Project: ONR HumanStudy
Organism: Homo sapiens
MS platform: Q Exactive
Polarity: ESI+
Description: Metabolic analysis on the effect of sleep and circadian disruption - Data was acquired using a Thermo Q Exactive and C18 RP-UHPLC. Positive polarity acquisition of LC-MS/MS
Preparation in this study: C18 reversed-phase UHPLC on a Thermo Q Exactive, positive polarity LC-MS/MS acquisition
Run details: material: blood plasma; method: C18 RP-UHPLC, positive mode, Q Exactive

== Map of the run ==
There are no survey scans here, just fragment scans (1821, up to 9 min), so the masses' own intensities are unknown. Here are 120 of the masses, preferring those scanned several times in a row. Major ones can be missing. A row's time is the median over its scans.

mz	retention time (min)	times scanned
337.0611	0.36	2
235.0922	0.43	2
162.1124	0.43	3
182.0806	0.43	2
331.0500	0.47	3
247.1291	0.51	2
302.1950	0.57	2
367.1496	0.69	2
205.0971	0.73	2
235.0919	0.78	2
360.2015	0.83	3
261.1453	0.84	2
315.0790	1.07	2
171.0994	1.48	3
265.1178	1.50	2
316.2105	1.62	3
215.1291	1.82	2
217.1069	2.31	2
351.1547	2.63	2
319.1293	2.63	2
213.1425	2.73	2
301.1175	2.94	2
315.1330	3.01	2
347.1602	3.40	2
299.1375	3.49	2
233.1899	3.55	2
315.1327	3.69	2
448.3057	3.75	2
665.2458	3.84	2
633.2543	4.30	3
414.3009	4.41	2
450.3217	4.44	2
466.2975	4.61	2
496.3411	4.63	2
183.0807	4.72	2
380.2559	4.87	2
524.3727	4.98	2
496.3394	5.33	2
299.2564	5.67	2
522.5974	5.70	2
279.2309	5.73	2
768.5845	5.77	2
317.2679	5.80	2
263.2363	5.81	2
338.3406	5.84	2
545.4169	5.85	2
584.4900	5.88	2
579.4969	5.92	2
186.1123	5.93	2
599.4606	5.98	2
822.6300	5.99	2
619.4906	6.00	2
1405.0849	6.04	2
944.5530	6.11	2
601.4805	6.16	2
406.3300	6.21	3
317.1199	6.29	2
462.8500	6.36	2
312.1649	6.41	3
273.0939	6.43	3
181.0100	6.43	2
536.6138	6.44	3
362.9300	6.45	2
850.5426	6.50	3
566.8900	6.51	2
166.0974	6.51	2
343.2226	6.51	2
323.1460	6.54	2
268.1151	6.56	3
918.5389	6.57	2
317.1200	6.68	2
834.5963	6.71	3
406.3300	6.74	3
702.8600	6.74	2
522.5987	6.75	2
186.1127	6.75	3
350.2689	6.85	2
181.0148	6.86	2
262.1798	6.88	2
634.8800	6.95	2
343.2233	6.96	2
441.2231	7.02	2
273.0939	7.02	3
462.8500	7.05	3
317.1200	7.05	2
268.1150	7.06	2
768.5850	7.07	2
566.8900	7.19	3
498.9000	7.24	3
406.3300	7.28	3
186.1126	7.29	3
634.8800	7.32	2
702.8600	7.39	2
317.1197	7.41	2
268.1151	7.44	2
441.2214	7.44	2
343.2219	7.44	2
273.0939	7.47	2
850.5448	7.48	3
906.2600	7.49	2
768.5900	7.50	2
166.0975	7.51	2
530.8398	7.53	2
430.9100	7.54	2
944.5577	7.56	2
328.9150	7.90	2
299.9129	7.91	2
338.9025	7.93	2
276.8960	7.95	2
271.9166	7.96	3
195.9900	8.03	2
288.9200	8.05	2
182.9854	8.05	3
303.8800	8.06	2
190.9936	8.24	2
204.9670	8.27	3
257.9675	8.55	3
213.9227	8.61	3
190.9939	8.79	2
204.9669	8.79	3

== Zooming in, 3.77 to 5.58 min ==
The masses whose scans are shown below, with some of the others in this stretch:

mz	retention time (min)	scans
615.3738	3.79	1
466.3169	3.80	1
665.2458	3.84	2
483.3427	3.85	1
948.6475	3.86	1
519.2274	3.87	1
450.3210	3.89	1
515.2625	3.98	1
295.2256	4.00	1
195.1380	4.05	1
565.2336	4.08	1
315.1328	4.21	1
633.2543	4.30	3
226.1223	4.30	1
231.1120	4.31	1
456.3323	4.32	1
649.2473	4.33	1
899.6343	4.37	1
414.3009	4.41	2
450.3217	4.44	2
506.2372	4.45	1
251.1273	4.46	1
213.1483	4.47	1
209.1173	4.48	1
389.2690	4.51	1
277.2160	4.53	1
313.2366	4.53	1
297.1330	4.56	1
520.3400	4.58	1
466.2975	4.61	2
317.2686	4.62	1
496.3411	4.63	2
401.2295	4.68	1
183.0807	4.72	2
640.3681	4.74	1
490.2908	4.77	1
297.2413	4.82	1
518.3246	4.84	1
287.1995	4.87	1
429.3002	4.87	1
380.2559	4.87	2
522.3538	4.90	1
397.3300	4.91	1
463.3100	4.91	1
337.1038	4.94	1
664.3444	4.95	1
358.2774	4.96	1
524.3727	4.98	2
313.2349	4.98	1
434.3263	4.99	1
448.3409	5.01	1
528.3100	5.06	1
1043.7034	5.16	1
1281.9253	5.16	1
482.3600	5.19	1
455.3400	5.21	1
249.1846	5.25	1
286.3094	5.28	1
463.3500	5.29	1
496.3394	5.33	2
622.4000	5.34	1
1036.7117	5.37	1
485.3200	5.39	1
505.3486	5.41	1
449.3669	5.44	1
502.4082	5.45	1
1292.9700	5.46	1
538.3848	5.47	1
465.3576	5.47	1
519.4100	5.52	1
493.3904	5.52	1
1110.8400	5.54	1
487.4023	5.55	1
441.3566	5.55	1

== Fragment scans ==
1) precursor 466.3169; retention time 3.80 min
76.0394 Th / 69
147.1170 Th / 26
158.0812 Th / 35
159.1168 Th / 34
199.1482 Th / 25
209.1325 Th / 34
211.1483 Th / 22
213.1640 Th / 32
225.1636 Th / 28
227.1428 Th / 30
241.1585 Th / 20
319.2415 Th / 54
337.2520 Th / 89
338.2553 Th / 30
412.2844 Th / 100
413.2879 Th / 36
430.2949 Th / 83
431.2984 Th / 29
The ion is C26H44NO6+. Likely class: Steroids and steroid derivatives.
Peak formulas, by exact mass: 76.0394 C2H6NO2+; 147.1170 C11H15+; 158.0812 C7H12NO3+; 159.1168 C12H15+; 199.1482 C15H19+; 209.1325 C16H17+; 211.1483 C16H19+; 213.1640 C16H21+; 225.1636 C17H21+; 227.1428 C16H19O+; 241.1585 C17H21O+; 319.2415 C24H31+; 337.2520 C24H33O+; 412.2844 C26H38NO3+ loss of 3 H2O; 430.2949 C26H40NO4+ loss of 2 H2O

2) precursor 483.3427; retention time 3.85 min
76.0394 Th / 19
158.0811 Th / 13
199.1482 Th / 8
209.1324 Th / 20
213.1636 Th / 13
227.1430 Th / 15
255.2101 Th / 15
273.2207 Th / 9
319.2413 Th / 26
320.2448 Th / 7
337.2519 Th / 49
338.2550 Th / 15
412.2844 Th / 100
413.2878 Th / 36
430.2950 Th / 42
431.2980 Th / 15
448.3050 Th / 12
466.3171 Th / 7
[M+NH4]+ of C26H43NO6. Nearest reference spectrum glycocholic acid, CC(CCC(=O)NCC(=O)O)C1CCC2C3C(O)CC4CC(O)CCC4(C)C3CC(O)C12C; the fit is partial, so an isomer is as likely.
Peak formulas, by exact mass: 76.0394 C2H6NO2+; 158.0811 C7H12NO3+; 199.1482 C15H19+; 209.1324 C16H17+; 213.1636 C16H21+; 227.1430 C16H19O+; 319.2413 C24H31+; 337.2519 C24H33O+; 412.2844 C26H38NO3+; 430.2950 C26H40NO4+ loss of 2 H2O + NH3

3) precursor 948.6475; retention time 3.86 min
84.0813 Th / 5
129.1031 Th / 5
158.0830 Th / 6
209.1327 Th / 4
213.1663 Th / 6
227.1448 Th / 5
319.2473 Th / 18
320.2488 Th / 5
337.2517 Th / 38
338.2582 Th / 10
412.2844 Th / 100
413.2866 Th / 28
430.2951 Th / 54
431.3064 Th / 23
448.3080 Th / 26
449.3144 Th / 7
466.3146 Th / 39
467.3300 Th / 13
Elutes with scan 2, and together they fit one molecule, C26H43NO6, as [M+NH4]+ there and [2M+NH4]+ here. Likely glycocholic acid, CC(CCC(=O)NCC(=O)O)C1CCC2C3C(O)CC4CC(O)CCC4(C)C3CC(O)C12C (C26H43NO6, [2M+NH4]+). Likely class: Steroids and steroid derivatives. Another ion of the same compound would help confirm this.
Peak formulas, by exact mass: 84.0813 C5H10N+; 129.1031 C6H13N2O+; 209.1327 C16H17+; 319.2473 C17H35O5+; 337.2517 C24H33O+; 338.2582 C22H32N3+; 412.2844 C26H38NO3+; 430.2951 C26H40NO4+; 431.3064 C29H39N2O+

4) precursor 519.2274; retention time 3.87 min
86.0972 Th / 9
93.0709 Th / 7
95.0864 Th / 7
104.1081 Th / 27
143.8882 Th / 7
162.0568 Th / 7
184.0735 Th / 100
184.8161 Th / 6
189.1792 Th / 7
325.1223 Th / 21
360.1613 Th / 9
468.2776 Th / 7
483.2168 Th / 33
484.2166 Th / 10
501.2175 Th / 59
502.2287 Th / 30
Mass differences fit H2O to 501.2175. By mass alone: 95.0864 C7H11+, 86.0972 C5H12N+.

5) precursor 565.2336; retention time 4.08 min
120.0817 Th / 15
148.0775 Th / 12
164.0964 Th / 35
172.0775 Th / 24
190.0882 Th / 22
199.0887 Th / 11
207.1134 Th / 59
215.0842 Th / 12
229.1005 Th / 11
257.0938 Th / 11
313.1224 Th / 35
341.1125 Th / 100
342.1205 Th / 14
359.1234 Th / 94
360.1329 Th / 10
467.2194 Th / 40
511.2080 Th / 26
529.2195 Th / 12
Level 4: C32H31F3N2O4 | [M+H]+.
Peak formulas, by exact mass: 120.0817 C5H11FNO+; 148.0775 C6H11FNO2+; 190.0882 C8H13FNO3+; 257.0938 C11H14FN2O4+; 511.2080 C30H30F3O4+ loss of C2H2N2

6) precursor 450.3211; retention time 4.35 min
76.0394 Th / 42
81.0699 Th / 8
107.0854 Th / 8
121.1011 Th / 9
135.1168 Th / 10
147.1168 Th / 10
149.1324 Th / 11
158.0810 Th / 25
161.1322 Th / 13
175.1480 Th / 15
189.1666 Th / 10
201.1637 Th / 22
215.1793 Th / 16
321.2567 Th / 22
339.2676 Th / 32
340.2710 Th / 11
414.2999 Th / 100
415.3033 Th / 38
Neutral formula C26H43NO5 ([M+H]+); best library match Glycoursodeoxycholic acid, SMILES CC(CCC(=O)NCC(=O)O)C1CCC2C3C(O)CC4CC(O)CCC4(C)C3CCC12C.
Peak formulas, by exact mass: 76.0394 C2H6NO2+; 81.0699 C6H9+; 107.0854 C8H11+; 121.1011 C9H13+; 135.1168 C10H15+; 147.1168 C11H15+; 149.1324 C11H17+; 158.0810 C7H12NO3+ (piece *C(C)CCC(=O)NCC(=O)O); 161.1322 C12H17+; 175.1480 C13H19+; 201.1637 C15H21+; 215.1793 C16H23+; 321.2567 C24H33+; 339.2676 C24H35O+; 414.2999 C26H40NO3+ loss of 2 H2O

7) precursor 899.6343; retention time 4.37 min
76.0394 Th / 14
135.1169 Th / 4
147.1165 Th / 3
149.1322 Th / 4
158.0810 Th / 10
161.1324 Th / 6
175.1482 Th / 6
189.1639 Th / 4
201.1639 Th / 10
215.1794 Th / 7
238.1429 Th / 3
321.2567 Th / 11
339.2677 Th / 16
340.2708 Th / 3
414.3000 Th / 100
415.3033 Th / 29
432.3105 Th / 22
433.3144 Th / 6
Elutes with scan 6, and the two masses fit one molecule, C26H43NO5, as [M+H]+ there and [2M+H]+ here. That would make the ion C52H87N2O10+.
Peak formulas, by exact mass: 76.0394 C2H6NO2+; 158.0810 C7H12NO3+; 161.1324 C12H17+; 175.1482 C13H19+; 189.1639 C14H21+; 201.1639 C15H21+; 215.1794 C16H23+; 321.2567 C24H33+; 339.2677 C24H35O+; 414.3000 C26H40NO3+; 432.3105 C26H42NO4+

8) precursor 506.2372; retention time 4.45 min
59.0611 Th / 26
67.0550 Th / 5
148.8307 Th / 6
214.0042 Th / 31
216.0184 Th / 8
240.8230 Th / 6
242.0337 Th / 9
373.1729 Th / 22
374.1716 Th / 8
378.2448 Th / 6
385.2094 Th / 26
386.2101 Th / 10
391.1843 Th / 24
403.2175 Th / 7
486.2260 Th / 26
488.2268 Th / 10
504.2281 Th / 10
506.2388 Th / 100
Mass differences fit H2O to 488.2268. By mass alone: 67.0550 C5H7+, 59.0611 C2H7N2+.

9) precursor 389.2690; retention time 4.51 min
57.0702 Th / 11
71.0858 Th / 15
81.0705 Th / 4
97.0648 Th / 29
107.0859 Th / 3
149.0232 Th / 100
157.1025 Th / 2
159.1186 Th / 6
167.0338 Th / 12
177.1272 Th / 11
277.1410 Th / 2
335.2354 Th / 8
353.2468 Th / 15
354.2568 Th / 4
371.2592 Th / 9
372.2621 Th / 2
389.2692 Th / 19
The ion is C24H37O4+.
Peak formulas, by exact mass: 57.0702 C4H9+; 71.0858 C5H11+; 97.0648 C6H9O+; 149.0232 C8H5O3+; 167.0338 C8H7O4+; 177.1272 C12H17O+; 335.2354 C24H31O+ loss of 3 H2O; 353.2468 C24H33O2+ loss of 2 H2O; 371.2592 C24H35O3+ loss of H2O; 389.2692 C24H37O4+ precursor

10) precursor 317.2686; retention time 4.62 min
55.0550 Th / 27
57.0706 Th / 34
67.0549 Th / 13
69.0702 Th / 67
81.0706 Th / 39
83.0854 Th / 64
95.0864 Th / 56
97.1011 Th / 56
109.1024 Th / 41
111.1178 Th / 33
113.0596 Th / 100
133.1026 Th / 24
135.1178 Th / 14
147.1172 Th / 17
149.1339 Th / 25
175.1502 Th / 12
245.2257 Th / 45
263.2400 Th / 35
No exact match. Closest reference: Nephromopsic acid, CCCCCCCCCCCCCC1OC(=O)C(C)C1C(=O)O ([M+CH3OH+H]+ 359.2792), shifted by -42.0106 (-C2H2O). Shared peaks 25, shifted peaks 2. So [M+CH3OH+H]+ of C17H32O3. Treat the relationship as a lead only.
Peak formulas, by exact mass: 55.0550 C4H7+; 57.0706 C4H9+; 67.0549 C5H7+; 69.0702 C5H9+; 81.0706 C6H9+; 83.0854 C6H11+; 95.0864 C7H11+; 97.1011 C7H13+; 113.0596 C6H9O2+; 147.1172 C11H15+; 245.2257 C18H29+

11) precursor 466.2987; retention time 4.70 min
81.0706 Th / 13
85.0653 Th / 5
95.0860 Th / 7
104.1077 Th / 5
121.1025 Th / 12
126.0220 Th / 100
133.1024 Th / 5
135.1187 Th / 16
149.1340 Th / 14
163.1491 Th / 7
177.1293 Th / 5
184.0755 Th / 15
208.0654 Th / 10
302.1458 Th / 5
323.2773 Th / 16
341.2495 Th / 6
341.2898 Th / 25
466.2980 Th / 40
[M+H-H2O]+ of C26H45NO5S: Taurolithocholic acid, CC(CCC(=O)NCCS(=O)(=O)O)C1CCC2C3CCC4CC(O)CCC4(C)C3CCC12C, or an isomer much like it. Likely class: Steroids and steroid derivatives.
Ranked candidates for C26H45NO5S [M+H-H2O]+: Taurolithocholic acid, CC(CCC(=O)NCCS(=O)(=O)O)C1CCC2C3CCC4CC(O)CCC4(C)C3CCC12C, p=48%; CC(CCC(=O)NCCS(=O)(=O)O)C1CCC2C3CCC4CC(O)CCC4(C)C3CC(C)C12, p=3%; something else, p=49%
Peak formulas, by exact mass: 81.0706 C6H9+; 85.0653 C5H9O+; 95.0860 C7H11+; 104.1077 C5H14NO+; 126.0220 C2H8NO3S+; 184.0755 C12H10NO+; 323.2773 C21H39S+; 466.2980 C26H44NO4S+ precursor

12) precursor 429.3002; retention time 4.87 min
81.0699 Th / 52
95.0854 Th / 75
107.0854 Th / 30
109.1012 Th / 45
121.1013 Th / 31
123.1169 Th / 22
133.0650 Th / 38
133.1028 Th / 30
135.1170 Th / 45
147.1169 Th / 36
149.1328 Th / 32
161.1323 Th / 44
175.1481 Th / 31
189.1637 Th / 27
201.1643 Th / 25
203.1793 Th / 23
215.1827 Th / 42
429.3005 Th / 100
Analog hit: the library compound | CC(CC(O)C(=O)O)C1CCC2C3C(O)CC4CC(O)CCC4(C)C3CCC12C | [M+H-2H2O]+ | delta +56.0262 | +C3H4O. (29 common, 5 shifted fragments) Ion formula C27H41O4+. Treat the relationship as a lead only.
Peak formulas, by exact mass: 95.0854 C7H11+; 107.0854 C8H11+; 109.1012 C8H13+; 121.1013 C9H13+; 123.1169 C9H15+; 135.1170 C10H15+; 147.1169 C11H15+; 149.1328 C11H17+; 161.1323 C12H17+; 175.1481 C13H19+; 189.1637 C14H21+; 201.1643 C15H21+; 203.1793 C15H23+; 429.3005 C27H41O4+ precursor

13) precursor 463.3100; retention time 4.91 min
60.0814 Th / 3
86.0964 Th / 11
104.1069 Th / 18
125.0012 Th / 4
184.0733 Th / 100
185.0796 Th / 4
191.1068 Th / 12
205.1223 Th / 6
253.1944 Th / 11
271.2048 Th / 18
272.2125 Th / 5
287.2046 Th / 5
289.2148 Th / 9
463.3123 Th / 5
By mass alone: 104.1069 C5H14NO+, 86.0964 C5H12N+. Commonly read as 104.1069 (choline), though other structures fit.

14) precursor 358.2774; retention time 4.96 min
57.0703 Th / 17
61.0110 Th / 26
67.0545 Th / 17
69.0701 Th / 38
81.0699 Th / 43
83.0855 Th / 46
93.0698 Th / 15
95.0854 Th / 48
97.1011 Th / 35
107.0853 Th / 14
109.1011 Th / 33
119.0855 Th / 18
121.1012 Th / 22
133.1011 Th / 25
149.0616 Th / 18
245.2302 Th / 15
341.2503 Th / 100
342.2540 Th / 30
Ion C20H40NO2S+; neutral C20H39NO2S, RDBE 2; structure open.
Peak formulas, by exact mass: 57.0703 C4H9+; 61.0110 C2H5S+; 67.0545 C5H7+; 69.0701 C5H9+; 81.0699 C6H9+; 83.0855 C6H11+; 93.0698 C7H9+; 95.0854 C7H11+; 97.1011 C7H13+; 107.0853 C8H11+; 109.1011 C8H13+; 119.0855 C9H11+; 121.1012 C9H13+; 133.1011 C10H13+; 245.2302 C15H33S+; 341.2503 C20H37O2S+ loss of NH3

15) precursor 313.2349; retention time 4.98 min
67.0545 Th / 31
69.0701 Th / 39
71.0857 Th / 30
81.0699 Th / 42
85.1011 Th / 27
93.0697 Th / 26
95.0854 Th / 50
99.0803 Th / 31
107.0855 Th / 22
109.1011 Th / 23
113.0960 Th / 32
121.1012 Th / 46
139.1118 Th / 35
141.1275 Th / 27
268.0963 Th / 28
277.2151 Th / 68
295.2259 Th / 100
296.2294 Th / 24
The ion is C18H33O4+.
Peak formulas, by exact mass: 67.0545 C5H7+; 69.0701 C5H9+; 71.0857 C5H11+; 81.0699 C6H9+; 85.1011 C6H13+; 93.0697 C7H9+; 95.0854 C7H11+; 99.0803 C6H11O+; 107.0855 C8H11+; 109.1011 C8H13+; 113.0960 C7H13O+; 121.1012 C9H13+; 139.1118 C9H15O+; 141.1275 C9H17O+; 277.2151 C18H29O2+ loss of 2 H2O; 295.2259 C18H31O3+ loss of H2O

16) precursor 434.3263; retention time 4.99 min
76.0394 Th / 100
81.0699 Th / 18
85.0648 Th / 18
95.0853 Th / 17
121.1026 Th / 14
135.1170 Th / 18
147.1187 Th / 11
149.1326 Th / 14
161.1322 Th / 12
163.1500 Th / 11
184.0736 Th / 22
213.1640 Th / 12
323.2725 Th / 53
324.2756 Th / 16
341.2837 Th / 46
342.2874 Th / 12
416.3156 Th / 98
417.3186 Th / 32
C26H43NO4, seen as [M+H]+. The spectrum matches Glycolithocholic acid, CC(CCC(=O)NCC(=O)O)C1CCC2C3CCC4CC(O)CCC4(C)C3CCC12C (MSI level 2). (Lipids and lipid-like molecules / Steroids and steroid derivatives).
Peak formulas, by exact mass: 76.0394 C2H6NO2+; 81.0699 C6H9+; 85.0648 C5H9O+; 95.0853 C7H11+; 135.1170 C10H15+; 149.1326 C11H17+; 161.1322 C12H17+; 213.1640 C16H21+; 323.2725 C24H35+; 341.2837 C24H37O+ loss of C2H7NO3; 416.3156 C26H42NO3+ loss of H2O

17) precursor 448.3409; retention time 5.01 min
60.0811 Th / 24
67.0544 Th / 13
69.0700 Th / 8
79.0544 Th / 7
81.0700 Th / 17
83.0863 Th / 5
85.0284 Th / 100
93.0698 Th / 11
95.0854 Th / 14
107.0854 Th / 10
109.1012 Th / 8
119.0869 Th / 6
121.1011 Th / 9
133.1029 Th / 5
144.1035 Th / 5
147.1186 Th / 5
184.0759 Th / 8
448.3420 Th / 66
CAR 20:4, C27H45NO4, [M+H]+ (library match). The chain is known only by its carbons and double bonds. Compound class: acylcarnitine.
Peak formulas, by exact mass: 60.0811 C3H10N+; 67.0544 C5H7+; 69.0700 C5H9+; 79.0544 C6H7+; 81.0700 C6H9+; 83.0863 C6H11+; 85.0284 C4H5O2+; 93.0698 C7H9+; 95.0854 C7H11+; 107.0854 C8H11+; 109.1012 C8H13+; 121.1011 C9H13+; 448.3420 C27H46NO4+ precursor

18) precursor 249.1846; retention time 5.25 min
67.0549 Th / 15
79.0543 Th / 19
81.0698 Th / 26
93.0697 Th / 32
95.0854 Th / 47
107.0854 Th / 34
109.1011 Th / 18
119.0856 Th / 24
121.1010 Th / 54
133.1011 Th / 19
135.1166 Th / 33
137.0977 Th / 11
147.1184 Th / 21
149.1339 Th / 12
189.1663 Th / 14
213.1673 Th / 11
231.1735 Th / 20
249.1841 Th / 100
The ion is C16H25O2+.
Peak formulas, by exact mass: 67.0549 C5H7+; 79.0543 C6H7+; 81.0698 C6H9+; 93.0697 C7H9+; 95.0854 C7H11+; 107.0854 C8H11+; 109.1011 C8H13+; 119.0856 C9H11+; 121.1010 C9H13+; 133.1011 C10H13+; 135.1166 C10H15+; 231.1735 C16H23O+ loss of H2O; 249.1841 C16H25O2+ precursor

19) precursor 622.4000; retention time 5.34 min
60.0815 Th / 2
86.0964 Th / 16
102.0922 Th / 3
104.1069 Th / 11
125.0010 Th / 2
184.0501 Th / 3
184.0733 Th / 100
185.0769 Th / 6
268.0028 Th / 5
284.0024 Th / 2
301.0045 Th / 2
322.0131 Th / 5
By mass alone: 104.1069 C5H14NO+, 86.0964 C5H12N+.

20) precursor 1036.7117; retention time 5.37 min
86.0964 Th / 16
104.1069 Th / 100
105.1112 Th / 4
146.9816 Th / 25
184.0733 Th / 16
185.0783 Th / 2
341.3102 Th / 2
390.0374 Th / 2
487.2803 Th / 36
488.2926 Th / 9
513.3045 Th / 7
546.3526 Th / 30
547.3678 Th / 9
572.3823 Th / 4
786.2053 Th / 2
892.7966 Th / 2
By mass alone: 104.1069 C5H14NO+, 86.0964 C5H12N+. Commonly read as 104.1069 (choline), though other structures fit.

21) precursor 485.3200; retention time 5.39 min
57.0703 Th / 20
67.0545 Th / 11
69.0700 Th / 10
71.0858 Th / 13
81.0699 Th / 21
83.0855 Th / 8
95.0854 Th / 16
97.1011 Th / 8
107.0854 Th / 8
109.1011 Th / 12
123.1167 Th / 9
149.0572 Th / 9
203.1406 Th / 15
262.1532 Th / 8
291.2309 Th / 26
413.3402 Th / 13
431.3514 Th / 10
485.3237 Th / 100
By mass alone: 123.1167 C9H15+, 109.1011 C8H13+, 107.0854 C8H11+, 97.1011 C7H13+, 95.0854 C7H11+, 83.0855 C6H11+, 81.0699 C6H9+, 71.0858 C5H11+, 69.0700 C5H9+, 67.0545 C5H7+, 57.0703 C4H9+.

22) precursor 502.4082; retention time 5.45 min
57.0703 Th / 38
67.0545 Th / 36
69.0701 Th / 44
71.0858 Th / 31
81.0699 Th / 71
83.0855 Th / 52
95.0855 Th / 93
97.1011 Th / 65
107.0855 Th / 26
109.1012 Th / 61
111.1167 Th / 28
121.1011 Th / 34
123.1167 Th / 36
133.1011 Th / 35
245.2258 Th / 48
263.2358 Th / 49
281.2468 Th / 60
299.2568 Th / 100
Likely formula C28H52O6 ([M+NH4]+, ion C28H56NO6+).
Peak formulas, by exact mass: 57.0703 C4H9+; 67.0545 C5H7+; 69.0701 C5H9+; 71.0858 C5H11+; 81.0699 C6H9+; 83.0855 C6H11+; 95.0855 C7H11+; 97.1011 C7H13+; 107.0855 C8H11+; 109.1012 C8H13+; 111.1167 C8H15+; 121.1011 C9H13+; 123.1167 C9H15+; 133.1011 C10H13+; 245.2258 C18H29+; 263.2358 C18H31O+; 281.2468 C18H33O2+; 299.2568 C18H35O3+

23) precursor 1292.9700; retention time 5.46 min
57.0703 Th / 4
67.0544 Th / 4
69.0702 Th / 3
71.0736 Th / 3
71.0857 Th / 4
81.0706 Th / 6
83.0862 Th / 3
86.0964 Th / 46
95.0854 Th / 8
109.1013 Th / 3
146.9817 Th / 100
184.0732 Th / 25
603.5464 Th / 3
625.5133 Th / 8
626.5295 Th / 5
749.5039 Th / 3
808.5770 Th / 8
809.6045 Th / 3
By mass alone: 95.0854 C7H11+, 86.0964 C5H12N+, 81.0706 C6H9+.

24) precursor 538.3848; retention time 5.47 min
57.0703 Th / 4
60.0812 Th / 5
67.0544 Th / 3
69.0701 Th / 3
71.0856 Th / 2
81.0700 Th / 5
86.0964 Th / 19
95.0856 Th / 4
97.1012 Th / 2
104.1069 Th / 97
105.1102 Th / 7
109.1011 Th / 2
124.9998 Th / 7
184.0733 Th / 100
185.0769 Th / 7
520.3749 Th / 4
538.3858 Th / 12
lysophosphatidylcholine; LPC 19:0; C27H56NO7P; [M+H]+.
Peak formulas, by exact mass: 60.0812 C3H10N+; 81.0700 C6H9+; 86.0964 C5H12N+; 95.0856 C7H11+; 104.1069 C5H14NO+; 124.9998 C2H6O4P+; 184.0733 C5H15NO4P+; 538.3858 C27H57NO7P+ precursor

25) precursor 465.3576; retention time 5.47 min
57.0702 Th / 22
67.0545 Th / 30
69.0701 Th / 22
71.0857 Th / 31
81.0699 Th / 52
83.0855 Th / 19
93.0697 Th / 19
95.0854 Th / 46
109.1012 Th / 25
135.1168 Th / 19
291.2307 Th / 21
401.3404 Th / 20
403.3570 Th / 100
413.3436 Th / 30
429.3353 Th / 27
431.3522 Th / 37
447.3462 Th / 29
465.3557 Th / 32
Best ion formula, uncertain: C28H49O5+.
Peak formulas, by exact mass: 57.0702 C4H9+; 67.0545 C5H7+; 69.0701 C5H9+; 71.0857 C5H11+; 81.0699 C6H9+; 83.0855 C6H11+; 93.0697 C7H9+; 95.0854 C7H11+; 109.1012 C8H13+; 135.1168 C10H15+; 291.2307 C19H31O2+; 401.3404 C27H45O2+ loss of CH2O2 + H2O; 403.3570 C27H47O2+ loss of CH2O3; 429.3353 C28H45O3+ loss of 2 H2O; 447.3462 C28H47O4+ loss of H2O; 465.3557 C28H49O5+ precursor

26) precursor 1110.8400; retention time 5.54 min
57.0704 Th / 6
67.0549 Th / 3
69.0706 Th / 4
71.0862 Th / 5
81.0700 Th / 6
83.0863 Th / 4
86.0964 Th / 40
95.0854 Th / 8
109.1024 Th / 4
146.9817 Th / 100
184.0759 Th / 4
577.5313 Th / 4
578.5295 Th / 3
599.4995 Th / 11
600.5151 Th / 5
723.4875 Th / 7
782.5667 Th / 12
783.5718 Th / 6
By mass alone: 95.0854 C7H11+, 86.0964 C5H12N+, 81.0700 C6H9+, 71.0862 C5H11+, 57.0704 C4H9+.

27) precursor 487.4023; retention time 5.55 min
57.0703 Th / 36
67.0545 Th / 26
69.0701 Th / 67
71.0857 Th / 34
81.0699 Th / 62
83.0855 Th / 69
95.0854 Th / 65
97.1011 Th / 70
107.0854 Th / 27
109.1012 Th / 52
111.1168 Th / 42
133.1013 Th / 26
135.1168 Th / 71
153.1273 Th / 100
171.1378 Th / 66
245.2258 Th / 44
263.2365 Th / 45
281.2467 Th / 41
Likely formula C28H54O6 ([M+H]+, ion C28H55O6+). Likely class: Fatty Acyls.
Ranked candidates for C28H54O6 [M+H]+: CCCCCCCCC(O)C(CCCCCCCC(=O)O)OC(=O)CC(C)CCCC(C)(C)O, p=14%; CCCCCCCCC(OC(=O)CC(C)CCCC(C)(C)O)C(O)CCCCCCCC(=O)O, p=8%; something else, p=78%
Peak formulas, by exact mass: 57.0703 C4H9+; 67.0545 C5H7+; 69.0701 C5H9+; 71.0857 C5H11+; 81.0699 C6H9+; 83.0855 C6H11+; 95.0854 C7H11+; 97.1011 C7H13+; 107.0854 C8H11+; 109.1012 C8H13+; 111.1168 C8H15+; 133.1013 C10H13+; 135.1168 C10H15+; 153.1273 C10H17O+; 171.1378 C10H19O2+; 245.2258 C18H29+; 263.2365 C18H31O+; 281.2467 C18H33O2+

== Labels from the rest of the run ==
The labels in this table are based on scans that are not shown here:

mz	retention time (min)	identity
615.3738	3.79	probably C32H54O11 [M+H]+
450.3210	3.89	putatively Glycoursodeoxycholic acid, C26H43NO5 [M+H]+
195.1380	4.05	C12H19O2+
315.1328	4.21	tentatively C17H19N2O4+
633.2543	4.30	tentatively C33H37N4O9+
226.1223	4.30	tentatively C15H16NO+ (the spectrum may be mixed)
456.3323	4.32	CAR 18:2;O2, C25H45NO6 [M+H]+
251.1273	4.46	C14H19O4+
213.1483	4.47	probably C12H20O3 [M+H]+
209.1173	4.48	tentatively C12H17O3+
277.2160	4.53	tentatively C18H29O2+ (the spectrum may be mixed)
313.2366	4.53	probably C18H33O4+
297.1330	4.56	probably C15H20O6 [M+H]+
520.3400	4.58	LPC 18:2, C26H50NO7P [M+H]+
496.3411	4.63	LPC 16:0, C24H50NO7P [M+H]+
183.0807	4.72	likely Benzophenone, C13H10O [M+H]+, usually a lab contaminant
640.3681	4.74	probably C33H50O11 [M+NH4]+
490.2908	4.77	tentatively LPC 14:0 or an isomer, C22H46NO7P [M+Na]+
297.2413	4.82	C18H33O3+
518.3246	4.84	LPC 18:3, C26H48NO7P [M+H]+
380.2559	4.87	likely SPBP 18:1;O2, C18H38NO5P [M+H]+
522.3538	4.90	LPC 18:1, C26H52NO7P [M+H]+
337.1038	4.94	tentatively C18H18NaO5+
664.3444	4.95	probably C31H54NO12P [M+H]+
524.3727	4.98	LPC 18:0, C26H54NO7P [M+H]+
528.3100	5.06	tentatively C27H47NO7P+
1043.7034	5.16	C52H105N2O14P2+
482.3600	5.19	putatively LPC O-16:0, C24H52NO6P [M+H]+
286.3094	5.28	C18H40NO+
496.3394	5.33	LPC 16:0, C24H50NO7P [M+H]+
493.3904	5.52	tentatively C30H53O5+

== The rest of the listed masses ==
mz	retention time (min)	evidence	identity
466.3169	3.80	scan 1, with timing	probably [M+H]+ of the molecule that gives 948.6475 (likely glycocholic acid)
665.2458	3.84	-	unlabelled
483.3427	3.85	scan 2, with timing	probably [M+NH4]+ of the molecule that gives 948.6475 (likely glycocholic acid)
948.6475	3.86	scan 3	likely glycocholic acid, C26H43NO6 [2M+NH4]+
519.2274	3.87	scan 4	unlabelled
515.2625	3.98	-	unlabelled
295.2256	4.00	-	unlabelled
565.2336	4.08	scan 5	probably C32H31F3N2O4 [M+H]+
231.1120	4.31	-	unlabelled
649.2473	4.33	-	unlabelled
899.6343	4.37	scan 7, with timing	probably [2M+H]+ of the molecule that gives 450.3217 (putatively Glycoursodeoxycholic acid)
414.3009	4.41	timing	probably [M+H-2H2O]+ of the molecule that gives 450.3217 (putatively Glycoursodeoxycholic acid)
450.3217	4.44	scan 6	putatively Glycoursodeoxycholic acid, C26H43NO5 [M+H]+
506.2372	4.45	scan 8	unlabelled
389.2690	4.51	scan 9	C24H37O4+
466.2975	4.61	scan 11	Taurolithocholic acid or an isomer, C26H45NO5S [M+H-H2O]+
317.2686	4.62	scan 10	probably C17H32O3 [M+CH3OH+H]+
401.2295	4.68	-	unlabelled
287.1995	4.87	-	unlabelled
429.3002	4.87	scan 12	C27H41O4+
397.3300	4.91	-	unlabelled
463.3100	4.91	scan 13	unlabelled
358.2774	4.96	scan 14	C20H40NO2S+
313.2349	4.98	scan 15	C18H33O4+
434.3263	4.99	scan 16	putatively Glycolithocholic acid, C26H43NO4 [M+H]+
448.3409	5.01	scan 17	putatively CAR 20:4, C27H45NO4 [M+H]+
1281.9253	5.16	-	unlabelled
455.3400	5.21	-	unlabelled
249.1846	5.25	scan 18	C16H25O2+
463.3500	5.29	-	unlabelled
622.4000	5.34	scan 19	unlabelled
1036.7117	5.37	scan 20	unlabelled
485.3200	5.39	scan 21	unlabelled
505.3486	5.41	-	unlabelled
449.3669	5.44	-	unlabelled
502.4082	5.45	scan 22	probably C28H52O6 [M+NH4]+
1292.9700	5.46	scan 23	unlabelled
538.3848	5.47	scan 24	LPC 19:0, C27H56NO7P [M+H]+
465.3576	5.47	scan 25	tentatively C28H49O5+
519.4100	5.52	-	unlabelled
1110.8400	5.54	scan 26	unlabelled
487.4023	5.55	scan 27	probably C28H54O6 [M+H]+
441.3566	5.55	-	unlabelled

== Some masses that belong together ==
- At 3.86 min, 3 masses probably come from one molecule, likely glycocholic acid (C26H43NO6): 948.6475 [2M+NH4]+, 466.3169 [M+H]+ and 483.3427 [M+NH4]+.
- At 4.44 min, 3 masses probably come from one molecule, putatively Glycoursodeoxycholic acid (C26H43NO5): 450.3217 [M+H]+, 414.3009 [M+H-2H2O]+ and 899.6343 [2M+H]+.